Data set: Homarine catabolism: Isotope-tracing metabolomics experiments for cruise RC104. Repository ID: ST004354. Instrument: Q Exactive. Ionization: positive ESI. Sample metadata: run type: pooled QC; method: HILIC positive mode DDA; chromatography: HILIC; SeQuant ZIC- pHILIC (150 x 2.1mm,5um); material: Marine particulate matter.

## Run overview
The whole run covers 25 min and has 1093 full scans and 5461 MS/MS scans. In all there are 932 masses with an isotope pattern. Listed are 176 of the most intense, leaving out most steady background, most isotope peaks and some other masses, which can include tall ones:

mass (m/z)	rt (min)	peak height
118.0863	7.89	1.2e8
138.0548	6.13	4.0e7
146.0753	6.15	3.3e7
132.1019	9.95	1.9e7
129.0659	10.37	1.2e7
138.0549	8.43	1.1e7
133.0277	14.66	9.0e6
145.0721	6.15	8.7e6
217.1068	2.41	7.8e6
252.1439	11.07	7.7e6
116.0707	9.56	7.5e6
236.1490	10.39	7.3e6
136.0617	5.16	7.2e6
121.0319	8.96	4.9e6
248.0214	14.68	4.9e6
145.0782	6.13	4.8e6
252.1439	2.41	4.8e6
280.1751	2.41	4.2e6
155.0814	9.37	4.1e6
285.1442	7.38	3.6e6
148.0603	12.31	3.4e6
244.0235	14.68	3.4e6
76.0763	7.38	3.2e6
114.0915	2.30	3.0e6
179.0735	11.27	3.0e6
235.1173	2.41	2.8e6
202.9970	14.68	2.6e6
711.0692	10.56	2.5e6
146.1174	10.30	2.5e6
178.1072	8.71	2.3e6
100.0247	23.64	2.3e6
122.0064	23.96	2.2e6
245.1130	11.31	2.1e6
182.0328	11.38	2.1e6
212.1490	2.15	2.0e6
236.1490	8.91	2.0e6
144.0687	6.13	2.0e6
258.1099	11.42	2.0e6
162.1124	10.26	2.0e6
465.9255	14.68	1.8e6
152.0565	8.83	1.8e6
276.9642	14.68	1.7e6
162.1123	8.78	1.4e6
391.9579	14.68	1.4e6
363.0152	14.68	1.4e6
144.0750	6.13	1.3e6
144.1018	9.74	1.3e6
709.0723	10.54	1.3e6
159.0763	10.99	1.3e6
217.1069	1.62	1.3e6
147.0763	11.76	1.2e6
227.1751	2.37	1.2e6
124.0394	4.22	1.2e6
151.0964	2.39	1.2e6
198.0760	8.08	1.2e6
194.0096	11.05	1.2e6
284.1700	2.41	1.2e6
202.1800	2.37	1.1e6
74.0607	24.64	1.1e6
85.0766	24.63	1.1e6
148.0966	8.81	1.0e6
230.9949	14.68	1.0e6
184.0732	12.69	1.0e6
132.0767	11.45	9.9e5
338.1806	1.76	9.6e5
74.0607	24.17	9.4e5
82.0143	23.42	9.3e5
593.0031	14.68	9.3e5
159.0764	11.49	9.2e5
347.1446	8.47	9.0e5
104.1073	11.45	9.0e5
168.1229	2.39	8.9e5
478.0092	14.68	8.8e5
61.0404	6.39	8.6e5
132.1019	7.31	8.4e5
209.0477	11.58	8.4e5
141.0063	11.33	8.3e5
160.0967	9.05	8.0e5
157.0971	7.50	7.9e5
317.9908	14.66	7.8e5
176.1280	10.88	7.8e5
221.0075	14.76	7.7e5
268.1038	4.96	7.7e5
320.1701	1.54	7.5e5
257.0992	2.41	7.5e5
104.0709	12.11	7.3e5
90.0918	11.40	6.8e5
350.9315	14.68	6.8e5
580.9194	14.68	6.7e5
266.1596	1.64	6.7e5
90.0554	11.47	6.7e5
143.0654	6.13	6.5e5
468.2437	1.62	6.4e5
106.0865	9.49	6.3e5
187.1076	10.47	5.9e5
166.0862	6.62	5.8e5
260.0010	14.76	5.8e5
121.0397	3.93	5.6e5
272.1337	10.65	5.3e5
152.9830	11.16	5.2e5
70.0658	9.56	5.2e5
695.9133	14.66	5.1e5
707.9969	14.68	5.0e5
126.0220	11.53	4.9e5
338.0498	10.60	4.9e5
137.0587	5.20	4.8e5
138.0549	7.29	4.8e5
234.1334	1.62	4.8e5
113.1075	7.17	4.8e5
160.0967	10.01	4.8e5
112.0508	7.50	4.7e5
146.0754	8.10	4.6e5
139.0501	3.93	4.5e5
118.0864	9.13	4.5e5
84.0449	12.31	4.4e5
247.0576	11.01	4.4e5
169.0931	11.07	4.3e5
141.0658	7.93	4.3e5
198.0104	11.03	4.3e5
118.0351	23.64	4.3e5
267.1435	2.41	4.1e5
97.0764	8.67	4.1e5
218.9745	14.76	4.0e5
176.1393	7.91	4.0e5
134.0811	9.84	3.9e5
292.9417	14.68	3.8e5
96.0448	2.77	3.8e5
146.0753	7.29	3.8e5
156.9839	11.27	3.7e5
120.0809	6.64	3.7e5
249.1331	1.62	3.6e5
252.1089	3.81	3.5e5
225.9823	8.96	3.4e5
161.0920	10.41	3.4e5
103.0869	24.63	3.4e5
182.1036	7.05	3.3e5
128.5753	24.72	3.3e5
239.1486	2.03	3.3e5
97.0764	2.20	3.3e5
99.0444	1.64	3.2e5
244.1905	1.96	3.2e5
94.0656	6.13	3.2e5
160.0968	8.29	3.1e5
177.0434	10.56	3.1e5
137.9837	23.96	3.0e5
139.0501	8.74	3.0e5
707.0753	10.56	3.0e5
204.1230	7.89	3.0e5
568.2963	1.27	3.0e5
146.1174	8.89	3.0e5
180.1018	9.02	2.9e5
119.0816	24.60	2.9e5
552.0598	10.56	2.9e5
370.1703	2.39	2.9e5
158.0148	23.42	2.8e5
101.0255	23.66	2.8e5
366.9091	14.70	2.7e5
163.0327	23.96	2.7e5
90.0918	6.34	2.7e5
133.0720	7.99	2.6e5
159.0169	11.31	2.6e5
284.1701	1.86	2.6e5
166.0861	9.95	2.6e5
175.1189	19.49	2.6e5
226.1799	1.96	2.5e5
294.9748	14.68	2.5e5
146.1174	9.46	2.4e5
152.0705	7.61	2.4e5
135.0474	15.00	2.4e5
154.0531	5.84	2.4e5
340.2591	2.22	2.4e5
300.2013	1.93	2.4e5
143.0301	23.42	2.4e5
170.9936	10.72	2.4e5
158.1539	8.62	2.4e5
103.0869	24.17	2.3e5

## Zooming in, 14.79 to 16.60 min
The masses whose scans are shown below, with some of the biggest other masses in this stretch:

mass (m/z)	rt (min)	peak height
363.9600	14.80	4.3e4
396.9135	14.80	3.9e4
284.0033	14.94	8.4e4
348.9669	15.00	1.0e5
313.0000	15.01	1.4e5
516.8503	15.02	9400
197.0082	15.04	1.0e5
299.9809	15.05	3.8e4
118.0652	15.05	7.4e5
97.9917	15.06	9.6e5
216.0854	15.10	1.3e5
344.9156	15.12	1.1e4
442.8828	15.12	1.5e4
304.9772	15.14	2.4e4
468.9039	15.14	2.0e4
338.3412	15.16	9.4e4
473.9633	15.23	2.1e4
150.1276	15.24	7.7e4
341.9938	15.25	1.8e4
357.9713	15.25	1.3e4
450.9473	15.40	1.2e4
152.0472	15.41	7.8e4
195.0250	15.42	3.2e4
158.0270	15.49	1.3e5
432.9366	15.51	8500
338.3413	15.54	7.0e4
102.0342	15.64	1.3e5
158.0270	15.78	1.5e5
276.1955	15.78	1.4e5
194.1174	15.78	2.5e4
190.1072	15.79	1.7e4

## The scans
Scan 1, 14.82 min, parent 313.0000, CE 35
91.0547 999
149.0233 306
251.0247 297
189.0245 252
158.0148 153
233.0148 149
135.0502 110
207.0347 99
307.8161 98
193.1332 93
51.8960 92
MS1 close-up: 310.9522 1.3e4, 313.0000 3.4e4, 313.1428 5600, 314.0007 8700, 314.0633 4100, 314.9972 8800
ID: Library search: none. No confident formula. Small ions: 149.0233 C8H5O3+, 91.0547 C7H7+.

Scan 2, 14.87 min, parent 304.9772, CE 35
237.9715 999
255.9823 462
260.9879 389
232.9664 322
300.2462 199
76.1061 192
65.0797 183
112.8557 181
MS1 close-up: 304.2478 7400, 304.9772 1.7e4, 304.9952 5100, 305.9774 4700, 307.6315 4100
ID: Likely inorganic or metal-containing ion.

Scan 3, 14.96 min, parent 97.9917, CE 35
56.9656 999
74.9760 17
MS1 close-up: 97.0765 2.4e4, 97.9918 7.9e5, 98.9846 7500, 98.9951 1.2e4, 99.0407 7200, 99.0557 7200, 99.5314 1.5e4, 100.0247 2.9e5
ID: Likely inorganic or metal-containing ion. A better scan would help confirm this.

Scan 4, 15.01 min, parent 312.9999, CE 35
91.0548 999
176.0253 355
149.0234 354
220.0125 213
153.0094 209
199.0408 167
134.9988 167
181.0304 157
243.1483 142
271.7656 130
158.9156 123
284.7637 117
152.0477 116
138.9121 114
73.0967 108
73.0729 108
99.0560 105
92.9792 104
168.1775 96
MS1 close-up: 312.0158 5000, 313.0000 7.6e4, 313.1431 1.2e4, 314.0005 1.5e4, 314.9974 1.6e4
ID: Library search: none. No confident formula. Small ions: 149.0234 C8H5O3+, 99.0560 C4H7N2O+, 91.0548 C7H7+.

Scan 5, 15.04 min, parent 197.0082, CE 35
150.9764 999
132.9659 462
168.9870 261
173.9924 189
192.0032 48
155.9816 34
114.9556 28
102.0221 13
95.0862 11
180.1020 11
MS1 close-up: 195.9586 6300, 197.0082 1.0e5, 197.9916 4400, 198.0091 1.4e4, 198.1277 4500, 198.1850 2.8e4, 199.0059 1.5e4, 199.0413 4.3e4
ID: Likely inorganic or metal-containing ion.

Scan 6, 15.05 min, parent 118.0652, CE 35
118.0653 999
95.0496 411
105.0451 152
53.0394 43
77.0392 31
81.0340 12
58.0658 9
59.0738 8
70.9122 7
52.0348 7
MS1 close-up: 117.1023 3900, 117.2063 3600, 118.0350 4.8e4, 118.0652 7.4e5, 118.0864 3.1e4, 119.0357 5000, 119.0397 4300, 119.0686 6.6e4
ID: Ion formula probably C8H8N+.

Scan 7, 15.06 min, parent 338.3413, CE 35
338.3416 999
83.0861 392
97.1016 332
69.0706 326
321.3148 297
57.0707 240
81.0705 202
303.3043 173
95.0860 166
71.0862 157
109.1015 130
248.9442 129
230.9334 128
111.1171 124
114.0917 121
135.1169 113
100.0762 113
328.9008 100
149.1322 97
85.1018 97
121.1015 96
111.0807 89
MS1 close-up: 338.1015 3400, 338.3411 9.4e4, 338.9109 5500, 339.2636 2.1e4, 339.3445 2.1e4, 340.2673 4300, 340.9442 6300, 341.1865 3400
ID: Likely the lipid FA 22:1 amide (C22H43NO, [M+H]+).
Peaks:
- 57.0707 C4H9+
- 69.0706 C5H9+
- 71.0862 C5H11+
- 81.0705 C6H9+
- 83.0861 C6H11+
- 85.1018 C6H13+
- 95.0860 C7H11+
- 97.1016 C7H13+
- 100.0762 C5H10NO+
- 109.1015 C8H13+
- 111.0807 C7H11O+
- 111.1171 C8H15+
- 114.0917 C6H12NO+
- 121.1015 C9H13+
- 135.1169 C10H15+
- 149.1322 C11H17+
- 338.3416 C22H44NO+ (precursor)

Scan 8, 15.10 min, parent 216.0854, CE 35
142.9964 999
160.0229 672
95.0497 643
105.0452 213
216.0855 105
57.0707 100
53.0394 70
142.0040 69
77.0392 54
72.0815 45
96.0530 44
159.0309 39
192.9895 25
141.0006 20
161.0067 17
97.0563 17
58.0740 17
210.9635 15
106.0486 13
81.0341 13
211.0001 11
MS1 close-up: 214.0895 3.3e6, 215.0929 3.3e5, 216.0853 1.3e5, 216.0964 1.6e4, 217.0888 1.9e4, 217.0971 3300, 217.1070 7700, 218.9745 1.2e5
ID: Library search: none. Formula candidates: C8H11N5NaO+, score 0.09. Neutral losses: C4H8 to 160.0229. Small ions: 105.0452 C6H5N2+, 95.0497 C6H7O+, 77.0392 C6H5+.

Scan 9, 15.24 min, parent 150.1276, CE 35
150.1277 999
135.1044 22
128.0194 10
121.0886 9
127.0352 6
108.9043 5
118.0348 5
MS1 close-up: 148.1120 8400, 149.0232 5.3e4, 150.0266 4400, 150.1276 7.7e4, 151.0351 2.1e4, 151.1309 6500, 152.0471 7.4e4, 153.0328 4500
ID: The ion is C10H16N+. A better scan would help confirm this.
Peaks:
- 121.0886 C8H11N+•
- 135.1044 C9H13N+•
- 150.1277 C10H16N+ (precursor)

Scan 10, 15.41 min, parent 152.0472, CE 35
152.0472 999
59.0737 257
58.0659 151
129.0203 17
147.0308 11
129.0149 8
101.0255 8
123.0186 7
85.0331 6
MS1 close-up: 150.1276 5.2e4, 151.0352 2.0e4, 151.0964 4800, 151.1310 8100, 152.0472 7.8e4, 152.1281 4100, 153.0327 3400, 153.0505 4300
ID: Likely formula C6H11NO ([M+K]+, ion C6H11KNO+). This ion alone may not settle the call.
Peaks:
- 58.0659 C3H8N+ loss of C3H3KO
- 152.0472 C6H11KNO+ (precursor)

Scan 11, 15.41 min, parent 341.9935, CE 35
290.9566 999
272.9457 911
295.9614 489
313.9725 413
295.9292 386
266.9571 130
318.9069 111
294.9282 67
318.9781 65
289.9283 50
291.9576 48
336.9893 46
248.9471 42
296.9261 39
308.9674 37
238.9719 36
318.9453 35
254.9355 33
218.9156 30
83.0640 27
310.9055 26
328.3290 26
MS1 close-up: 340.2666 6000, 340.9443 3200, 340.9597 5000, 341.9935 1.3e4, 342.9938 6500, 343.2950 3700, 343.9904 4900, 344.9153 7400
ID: Likely inorganic or metal-containing ion.

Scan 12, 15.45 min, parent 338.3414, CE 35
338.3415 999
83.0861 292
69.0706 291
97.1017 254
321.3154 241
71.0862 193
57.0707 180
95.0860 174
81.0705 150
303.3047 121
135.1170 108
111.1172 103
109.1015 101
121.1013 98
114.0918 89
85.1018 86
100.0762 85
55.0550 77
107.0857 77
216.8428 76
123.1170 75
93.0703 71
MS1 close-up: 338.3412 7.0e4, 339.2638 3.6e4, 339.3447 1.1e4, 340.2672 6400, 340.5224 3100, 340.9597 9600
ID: Likely the lipid FA 22:1 amide (C22H43NO, [M+H]+).
Peaks:
- 55.0550 C4H7+
- 57.0707 C4H9+
- 69.0706 C5H9+
- 71.0862 C5H11+
- 81.0705 C6H9+
- 83.0861 C6H11+
- 85.1018 C6H13+
- 93.0703 C7H9+
- 95.0860 C7H11+
- 97.1017 C7H13+
- 100.0762 C5H10NO+
- 107.0857 C8H11+
- 109.1015 C8H13+
- 111.1172 C8H15+
- 114.0918 C6H12NO+
- 121.1013 C9H13+
- 123.1170 C9H15+
- 135.1170 C10H15+
- 303.3047 C22H39+ loss of H2O + NH3
- 321.3154 C22H41O+ loss of NH3
- 338.3415 C22H44NO+ (precursor)

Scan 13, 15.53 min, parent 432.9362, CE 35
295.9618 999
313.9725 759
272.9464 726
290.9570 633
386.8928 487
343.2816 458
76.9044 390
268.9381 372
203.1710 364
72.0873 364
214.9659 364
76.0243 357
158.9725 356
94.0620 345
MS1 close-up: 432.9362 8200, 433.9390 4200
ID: Likely inorganic or metal-containing ion.

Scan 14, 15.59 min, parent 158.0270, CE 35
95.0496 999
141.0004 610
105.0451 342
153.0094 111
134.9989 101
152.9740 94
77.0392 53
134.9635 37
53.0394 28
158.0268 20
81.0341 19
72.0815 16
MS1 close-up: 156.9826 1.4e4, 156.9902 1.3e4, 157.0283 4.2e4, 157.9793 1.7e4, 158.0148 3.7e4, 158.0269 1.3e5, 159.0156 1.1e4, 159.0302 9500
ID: [M+H]+ of Benzenesulfonamide (C6H7NO2S); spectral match. S(=N)(=O)(O)c1ccccc1.
Peaks:
- 53.0394 C4H5+
- 77.0392 C6H5+ phenyl
- 81.0341 C5H5O+ loss of CH3NOS
- 95.0496 C6H7O+ loss of HNOS
- 141.0004 C6H5O2S+ loss of NH3
- 158.0268 C6H8NO2S+ (precursor)

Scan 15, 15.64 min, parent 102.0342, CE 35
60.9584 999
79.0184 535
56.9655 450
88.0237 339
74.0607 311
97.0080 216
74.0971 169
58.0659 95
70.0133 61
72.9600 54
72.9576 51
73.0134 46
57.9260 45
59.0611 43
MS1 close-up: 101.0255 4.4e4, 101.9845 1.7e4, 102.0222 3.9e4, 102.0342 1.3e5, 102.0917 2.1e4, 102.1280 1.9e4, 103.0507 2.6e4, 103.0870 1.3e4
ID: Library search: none. No confident formula.

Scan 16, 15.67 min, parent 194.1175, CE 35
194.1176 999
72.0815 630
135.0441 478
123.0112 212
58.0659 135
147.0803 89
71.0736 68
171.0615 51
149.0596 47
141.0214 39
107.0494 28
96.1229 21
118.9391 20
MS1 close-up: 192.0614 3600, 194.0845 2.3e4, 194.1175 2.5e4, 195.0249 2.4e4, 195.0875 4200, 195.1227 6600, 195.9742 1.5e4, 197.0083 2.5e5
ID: The ion is C11H16NO2+.
Peaks:
- 58.0659 C3H8N+
- 72.0815 C4H10N+
- 107.0494 C7H7O+ loss of C4H9NO
- 135.0441 C8H7O2+ loss of C3H9N
- 147.0803 C10H11O+ loss of CH5NO
- 149.0596 C9H9O2+ loss of C2H7N
- 194.1176 C11H16NO2+ (precursor)

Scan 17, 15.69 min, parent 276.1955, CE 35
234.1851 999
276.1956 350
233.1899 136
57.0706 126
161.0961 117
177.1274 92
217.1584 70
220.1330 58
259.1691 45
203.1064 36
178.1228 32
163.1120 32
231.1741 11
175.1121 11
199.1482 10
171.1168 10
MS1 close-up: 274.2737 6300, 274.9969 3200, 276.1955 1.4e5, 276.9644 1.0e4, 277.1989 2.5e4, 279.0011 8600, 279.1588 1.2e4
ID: The ion is C17H26NO2+.
Peaks:
- 57.0706 C4H9+
- 161.0961 C11H13O+
- 177.1274 C12H17O+ loss of C5H9NO
- 217.1584 C15H21O+ loss of C2H5NO
- 220.1330 C13H18NO2+ loss of C4H8
- 233.1899 C16H25O+ loss of HNCO
- 234.1851 C15H24NO+ loss of C2H2O
- 259.1691 C17H23O2+ loss of NH3
- 276.1956 C17H26NO2+ (precursor)
Candidates for C17H25NO2 [M+H]+, with the chance of each:
- CC(C)(C)c1cc(C2CC(=O)N2)cc(C(C)(C)C)c1O (in silico), p=10%
- 3-(3,5-ditert-butyl-2-hydroxyphenyl)prop-2-enamide, CC(C)(C)c1cc(C=CC(N)=O)c(O)c(C(C)(C)C)c1, p=3%
- none of these, p=87%

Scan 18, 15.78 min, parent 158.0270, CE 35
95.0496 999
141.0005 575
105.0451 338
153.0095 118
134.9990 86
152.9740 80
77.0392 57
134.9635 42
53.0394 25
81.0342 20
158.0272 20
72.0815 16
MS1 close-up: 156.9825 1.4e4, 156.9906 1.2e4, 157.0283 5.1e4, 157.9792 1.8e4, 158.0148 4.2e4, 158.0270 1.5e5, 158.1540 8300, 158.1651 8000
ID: Benzenesulfonamide, C6H7NO2S, [M+H]+, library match (level 2). SMILES N=S(=O)(O)c1ccccc1.
Peaks:
- 53.0394 C4H5+
- 77.0392 C6H5+ phenyl
- 81.0342 C5H5O+ loss of CH3NOS
- 95.0496 C6H7O+ loss of HNOS
- 141.0005 C6H5O2S+ loss of NH3
- 158.0272 C6H8NO2S+ (precursor)

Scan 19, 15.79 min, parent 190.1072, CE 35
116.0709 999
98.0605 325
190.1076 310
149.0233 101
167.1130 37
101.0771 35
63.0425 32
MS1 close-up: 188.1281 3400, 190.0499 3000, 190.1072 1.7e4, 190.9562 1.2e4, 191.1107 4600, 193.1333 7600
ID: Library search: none. No confident formula. Small ions: 116.0709 C5H10NO2+, 98.0605 C5H8NO+.

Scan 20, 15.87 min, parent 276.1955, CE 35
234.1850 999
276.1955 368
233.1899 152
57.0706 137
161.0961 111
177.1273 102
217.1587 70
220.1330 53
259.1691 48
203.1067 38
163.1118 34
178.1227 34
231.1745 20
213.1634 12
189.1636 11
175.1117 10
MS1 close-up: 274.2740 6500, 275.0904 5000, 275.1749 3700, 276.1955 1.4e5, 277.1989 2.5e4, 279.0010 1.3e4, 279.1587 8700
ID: The ion is C17H26NO2+.
Peaks:
- 57.0706 C4H9+
- 161.0961 C11H13O+
- 177.1273 C12H17O+ loss of C5H9NO
- 217.1587 C15H21O+ loss of C2H5NO
- 220.1330 C13H18NO2+ loss of C4H8
- 233.1899 C16H25O+ loss of HNCO
- 234.1850 C15H24NO+ loss of C2H2O
- 259.1691 C17H23O2+ loss of NH3
- 276.1955 C17H26NO2+ (precursor)
Candidates for C17H25NO2 [M+H]+, with the chance of each:
- CC(C)(C)c1cc(C2CC(=O)N2)cc(C(C)(C)C)c1O (in silico), p=10%
- 3-(3,5-ditert-butyl-2-hydroxyphenyl)prop-2-enamide, CC(C)(C)c1cc(C=CC(N)=O)c(O)c(C(C)(C)C)c1, p=3%
- none of these, p=87%

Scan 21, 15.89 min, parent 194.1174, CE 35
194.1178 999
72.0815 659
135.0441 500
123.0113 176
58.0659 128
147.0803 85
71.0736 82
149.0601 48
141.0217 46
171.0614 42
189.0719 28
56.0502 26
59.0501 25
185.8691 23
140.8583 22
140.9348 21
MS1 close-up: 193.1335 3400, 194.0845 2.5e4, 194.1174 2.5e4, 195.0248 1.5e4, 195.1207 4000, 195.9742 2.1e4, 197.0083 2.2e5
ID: The ion is C11H16NO2+.
Peaks:
- 58.0659 C3H8N+
- 72.0815 C4H10N+
- 135.0441 C8H7O2+ loss of C3H9N
- 147.0803 C10H11O+ loss of CH5NO
- 149.0601 C9H9O2+ loss of C2H7N
- 194.1178 C11H16NO2+ (precursor)

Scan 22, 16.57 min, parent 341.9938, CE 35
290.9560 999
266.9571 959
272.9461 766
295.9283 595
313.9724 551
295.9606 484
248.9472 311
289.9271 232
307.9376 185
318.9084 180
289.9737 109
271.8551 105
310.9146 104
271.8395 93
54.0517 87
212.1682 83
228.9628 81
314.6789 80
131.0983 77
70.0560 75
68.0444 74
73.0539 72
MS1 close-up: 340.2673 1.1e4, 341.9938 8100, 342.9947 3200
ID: Likely inorganic or metal-containing ion.

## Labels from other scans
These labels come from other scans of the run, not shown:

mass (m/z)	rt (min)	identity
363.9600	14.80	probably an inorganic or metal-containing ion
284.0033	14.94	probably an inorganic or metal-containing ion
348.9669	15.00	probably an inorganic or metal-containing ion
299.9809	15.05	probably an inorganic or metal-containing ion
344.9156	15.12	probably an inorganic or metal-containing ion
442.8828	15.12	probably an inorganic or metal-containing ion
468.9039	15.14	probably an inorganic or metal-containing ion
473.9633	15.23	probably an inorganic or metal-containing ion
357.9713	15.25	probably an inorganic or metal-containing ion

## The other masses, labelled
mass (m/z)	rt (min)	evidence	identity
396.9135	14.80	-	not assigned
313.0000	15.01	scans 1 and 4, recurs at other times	not assigned (perhaps background, or a peak's tail)
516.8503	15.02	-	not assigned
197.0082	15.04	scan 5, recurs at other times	probably an inorganic or metal-containing ion (perhaps background, or a peak's tail)
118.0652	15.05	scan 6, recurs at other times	tentatively C8H8N+ (perhaps background, or a peak's tail)
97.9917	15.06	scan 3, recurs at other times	probably an inorganic or metal-containing ion (perhaps background, or a peak's tail)
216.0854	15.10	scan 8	not assigned
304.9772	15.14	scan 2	probably an inorganic or metal-containing ion
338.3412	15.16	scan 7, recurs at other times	likely FA 22:1 amide, C22H43NO [M+H]+, usually a lab contaminant (perhaps background, or a peak's tail)
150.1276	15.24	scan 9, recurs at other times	probably C10H16N+ (perhaps background, or a peak's tail)
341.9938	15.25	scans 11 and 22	probably an inorganic or metal-containing ion
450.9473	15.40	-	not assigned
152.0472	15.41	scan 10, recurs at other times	probably C6H11NO [M+K]+ (perhaps background, or a peak's tail)
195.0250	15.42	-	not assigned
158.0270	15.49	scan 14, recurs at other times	putatively Benzenesulfonamide, C6H7NO2S [M+H]+ (perhaps background, or a peak's tail)
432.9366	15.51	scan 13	probably an inorganic or metal-containing ion
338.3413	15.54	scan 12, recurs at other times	likely FA 22:1 amide, C22H43NO [M+H]+, usually a lab contaminant (perhaps background, or a peak's tail)
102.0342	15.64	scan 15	not assigned
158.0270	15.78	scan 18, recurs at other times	putatively Benzenesulfonamide, C6H7NO2S [M+H]+ (perhaps background, or a peak's tail)
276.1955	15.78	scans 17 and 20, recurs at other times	C17H26NO2+ (perhaps background, or a peak's tail)
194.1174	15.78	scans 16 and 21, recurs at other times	C11H16NO2+ (perhaps background, or a peak's tail)
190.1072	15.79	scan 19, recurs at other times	not assigned (perhaps background, or a peak's tail)